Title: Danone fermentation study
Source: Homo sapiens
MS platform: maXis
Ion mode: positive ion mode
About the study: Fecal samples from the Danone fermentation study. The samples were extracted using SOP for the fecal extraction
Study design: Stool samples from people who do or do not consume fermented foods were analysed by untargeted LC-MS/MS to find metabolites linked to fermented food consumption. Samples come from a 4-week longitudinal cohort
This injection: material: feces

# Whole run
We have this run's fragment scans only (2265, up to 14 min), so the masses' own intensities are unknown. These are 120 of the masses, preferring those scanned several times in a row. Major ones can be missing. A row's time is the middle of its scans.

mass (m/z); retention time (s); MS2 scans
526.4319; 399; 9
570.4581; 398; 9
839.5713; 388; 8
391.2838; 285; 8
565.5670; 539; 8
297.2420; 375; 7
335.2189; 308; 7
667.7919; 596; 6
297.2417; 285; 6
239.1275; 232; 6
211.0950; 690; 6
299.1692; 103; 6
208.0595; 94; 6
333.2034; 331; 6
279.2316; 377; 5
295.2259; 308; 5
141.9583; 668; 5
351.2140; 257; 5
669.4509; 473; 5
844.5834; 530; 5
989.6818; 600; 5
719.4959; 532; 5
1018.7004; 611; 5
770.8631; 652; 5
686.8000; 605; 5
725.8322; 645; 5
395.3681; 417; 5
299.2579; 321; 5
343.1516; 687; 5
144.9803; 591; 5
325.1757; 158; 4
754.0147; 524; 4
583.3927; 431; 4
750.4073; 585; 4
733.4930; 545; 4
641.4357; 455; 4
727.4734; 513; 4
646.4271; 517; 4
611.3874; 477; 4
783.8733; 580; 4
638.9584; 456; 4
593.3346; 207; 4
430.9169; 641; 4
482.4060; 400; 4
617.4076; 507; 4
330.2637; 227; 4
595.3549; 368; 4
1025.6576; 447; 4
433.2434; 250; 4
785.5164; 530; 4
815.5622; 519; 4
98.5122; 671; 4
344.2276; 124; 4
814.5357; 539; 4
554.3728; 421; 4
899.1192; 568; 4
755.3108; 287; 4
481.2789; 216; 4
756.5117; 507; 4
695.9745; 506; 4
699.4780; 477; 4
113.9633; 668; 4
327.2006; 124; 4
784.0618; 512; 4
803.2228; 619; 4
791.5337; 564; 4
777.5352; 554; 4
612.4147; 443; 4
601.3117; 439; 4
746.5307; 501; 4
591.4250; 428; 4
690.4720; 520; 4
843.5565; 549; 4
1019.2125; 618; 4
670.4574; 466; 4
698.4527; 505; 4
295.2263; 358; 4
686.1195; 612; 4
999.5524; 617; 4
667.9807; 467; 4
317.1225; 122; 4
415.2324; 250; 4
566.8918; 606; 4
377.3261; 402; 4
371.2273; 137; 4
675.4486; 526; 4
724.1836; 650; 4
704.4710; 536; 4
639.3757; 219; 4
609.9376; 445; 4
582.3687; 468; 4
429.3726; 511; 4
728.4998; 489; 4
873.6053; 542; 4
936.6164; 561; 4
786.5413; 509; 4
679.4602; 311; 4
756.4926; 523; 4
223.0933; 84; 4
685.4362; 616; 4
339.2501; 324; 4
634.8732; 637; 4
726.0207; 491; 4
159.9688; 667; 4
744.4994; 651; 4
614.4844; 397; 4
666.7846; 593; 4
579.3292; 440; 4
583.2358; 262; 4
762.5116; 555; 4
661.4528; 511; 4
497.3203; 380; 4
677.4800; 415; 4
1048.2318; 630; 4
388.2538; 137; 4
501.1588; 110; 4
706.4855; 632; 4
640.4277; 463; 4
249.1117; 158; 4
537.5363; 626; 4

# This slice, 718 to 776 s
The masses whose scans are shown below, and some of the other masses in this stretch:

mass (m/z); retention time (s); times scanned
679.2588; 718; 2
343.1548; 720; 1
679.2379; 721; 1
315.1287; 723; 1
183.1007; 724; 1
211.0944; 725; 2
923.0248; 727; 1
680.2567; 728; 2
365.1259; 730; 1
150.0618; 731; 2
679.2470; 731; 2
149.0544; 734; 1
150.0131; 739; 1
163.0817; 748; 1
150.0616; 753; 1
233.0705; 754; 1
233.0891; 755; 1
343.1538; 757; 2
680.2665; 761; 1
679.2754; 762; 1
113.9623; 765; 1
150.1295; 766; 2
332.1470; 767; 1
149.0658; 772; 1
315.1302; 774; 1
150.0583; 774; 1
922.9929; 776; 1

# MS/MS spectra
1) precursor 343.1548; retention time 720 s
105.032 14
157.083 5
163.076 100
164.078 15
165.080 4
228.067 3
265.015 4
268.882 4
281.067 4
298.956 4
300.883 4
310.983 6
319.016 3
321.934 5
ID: [M+H]+ of C20H22O5; probably Di(propylene glycol) dibenzoate, CC(COCC(C)OC(=O)c1ccccc1)OC(=O)c1ccccc1 or a near isomer. A better scan would help confirm this.
Candidates for C20H22O5 [M+H]+, with the chance of each:
0.35 Di(propylene glycol) dibenzoate, CC(COCC(C)OC(=O)c1ccccc1)OC(=O)c1ccccc1
0.08 2-(2-benzoyloxypropoxy)propyl benzoate, CC(COC(=O)c1ccccc1)OCC(C)OC(=O)c1ccccc1
0.07 3-(3-benzoyloxypropoxy)propyl benzoate, O=C(OCCCOCCCOC(=O)c1ccccc1)c1ccccc1
0.06 2-(1-benzoyloxypropan-2-yloxy)propyl benzoate, CC(COC(=O)c1ccccc1)OC(C)COC(=O)c1ccccc1
0.44 none of these
Peak assignments:
163.076 = C10H11O2+

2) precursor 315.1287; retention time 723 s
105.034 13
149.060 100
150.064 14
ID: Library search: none. Tentative formulas, best first: C11H23O10+, score 0.39.

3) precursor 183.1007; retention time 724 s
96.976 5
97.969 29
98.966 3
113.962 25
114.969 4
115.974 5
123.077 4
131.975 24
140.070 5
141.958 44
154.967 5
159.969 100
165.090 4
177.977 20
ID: Likely inorganic or metal-containing ion.

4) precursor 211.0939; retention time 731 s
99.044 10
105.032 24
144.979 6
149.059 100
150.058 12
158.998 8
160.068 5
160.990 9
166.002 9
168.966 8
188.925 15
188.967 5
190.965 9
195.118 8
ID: Tentative composition C9H16NaO4+. A better scan would help confirm this.

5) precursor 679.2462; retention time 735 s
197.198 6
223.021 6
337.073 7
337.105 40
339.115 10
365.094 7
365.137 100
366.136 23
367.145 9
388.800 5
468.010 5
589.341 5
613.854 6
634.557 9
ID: Tentative composition C35H35N8O5S+. A better scan would help confirm this.
Candidates for C35H34N8O5S [M+H]+, with the chance of each:
0.19 [C-]#[N+]C(=Cc1cc2c(s1)-c1ccc(N(C)CCOC(=O)NCc3ccc(COc4nc(N)nc5nc[nH]c45)cc3)cc1C2(C)C)C(=O)OC
0.08 COC(=O)C(C#N)=Cc1cc2c(s1)-c1ccc(N(C)CCOC(=O)NCc3ccc(COc4nc(N)nc5nc[nH]c45)cc3)cc1C2(C)C
0.73 none of these

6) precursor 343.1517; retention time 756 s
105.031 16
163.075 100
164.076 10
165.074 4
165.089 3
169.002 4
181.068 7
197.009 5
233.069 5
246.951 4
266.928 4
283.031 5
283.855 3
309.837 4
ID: [M+H]+ of C20H22O5; a weak lead is Di(propylene glycol) dibenzoate, CC(COCC(C)OC(=O)c1ccccc1)OC(=O)c1ccccc1 or something close to it. A better scan would help confirm this.
Candidates for C20H22O5 [M+H]+, with the chance of each:
0.46 Di(propylene glycol) dibenzoate, CC(COCC(C)OC(=O)c1ccccc1)OC(=O)c1ccccc1
0.06 2-(2-benzoyloxypropoxy)propyl benzoate, CC(COC(=O)c1ccccc1)OCC(C)OC(=O)c1ccccc1
0.05 3-(3-benzoyloxypropoxy)propyl benzoate, O=C(OCCCOCCCOC(=O)c1ccccc1)c1ccccc1
0.43 none of these
Peak assignments:
163.075 = C10H11O2+

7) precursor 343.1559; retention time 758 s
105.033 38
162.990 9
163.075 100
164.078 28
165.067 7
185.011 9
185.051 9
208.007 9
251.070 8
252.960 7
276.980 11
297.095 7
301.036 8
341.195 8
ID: [M+H]+ of C20H22O5; a weak lead is Di(propylene glycol) dibenzoate, CC(COCC(C)OC(=O)c1ccccc1)OC(=O)c1ccccc1 or something close to it. A better scan would help confirm this.
Candidates for C20H22O5 [M+H]+, with the chance of each:
0.42 Di(propylene glycol) dibenzoate, CC(COCC(C)OC(=O)c1ccccc1)OC(=O)c1ccccc1
0.06 2-(2-benzoyloxypropoxy)propyl benzoate, CC(COC(=O)c1ccccc1)OCC(C)OC(=O)c1ccccc1
0.04 3-(3-benzoyloxypropoxy)propyl benzoate, O=C(OCCCOCCCOC(=O)c1ccccc1)c1ccccc1
0.48 none of these
Peak assignments:
105.033 = C7H5O+
163.075 = C10H11O2+

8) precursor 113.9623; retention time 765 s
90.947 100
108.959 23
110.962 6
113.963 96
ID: Likely inorganic or metal-containing ion. A better scan would help confirm this.

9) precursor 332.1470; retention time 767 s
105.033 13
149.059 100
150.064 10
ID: Likely Diethylene glycol dibenzoate, O=C(OCCOCCOC(=O)c1ccccc1)c1ccccc1 (C18H18O5, [M+NH4]+). A better scan would help confirm this.
Candidates for C18H18O5 [M+NH4]+, with the chance of each:
0.71 Diethylene glycol dibenzoate, O=C(OCCOCCOC(=O)c1ccccc1)c1ccccc1
0.29 none of these
Peak assignments:
105.033 = C7H5O+ benzoyl
149.059 = C9H9O2+ (*CCOC(=O)c1ccccc1)

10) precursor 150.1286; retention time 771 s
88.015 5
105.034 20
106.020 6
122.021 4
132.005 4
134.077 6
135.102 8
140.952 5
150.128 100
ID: Tentative composition C10H16N+. A better scan would help confirm this.

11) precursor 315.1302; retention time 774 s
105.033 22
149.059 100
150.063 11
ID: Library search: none. Tentative formulas, best first: C12H19N4O6+, score 0.16.

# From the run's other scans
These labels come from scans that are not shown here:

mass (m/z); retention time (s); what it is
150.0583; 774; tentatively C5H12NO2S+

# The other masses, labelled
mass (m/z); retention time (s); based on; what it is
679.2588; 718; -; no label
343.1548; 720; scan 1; likely Di(propylene glycol) dibenzoate or an isomer, C20H22O5 [M+H]+, usually a lab contaminant
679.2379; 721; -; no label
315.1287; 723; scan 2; no label
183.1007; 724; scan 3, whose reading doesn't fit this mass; no label
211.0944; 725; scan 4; tentatively C9H16NaO4+
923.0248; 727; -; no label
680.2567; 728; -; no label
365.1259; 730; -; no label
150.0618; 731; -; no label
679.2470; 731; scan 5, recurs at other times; tentatively C35H35N8O5S+ (perhaps background, or a peak's tail)
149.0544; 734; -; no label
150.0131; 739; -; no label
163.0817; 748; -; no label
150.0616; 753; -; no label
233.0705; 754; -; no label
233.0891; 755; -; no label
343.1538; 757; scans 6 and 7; tentatively Di(propylene glycol) dibenzoate or an isomer, C20H22O5 [M+H]+, usually a lab contaminant
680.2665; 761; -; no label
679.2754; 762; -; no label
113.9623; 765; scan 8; probably an inorganic or metal-containing ion
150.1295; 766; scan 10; tentatively C10H16N+
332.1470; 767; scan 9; likely Diethylene glycol dibenzoate, C18H18O5 [M+NH4]+, usually a lab contaminant
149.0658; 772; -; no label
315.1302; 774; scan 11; no label
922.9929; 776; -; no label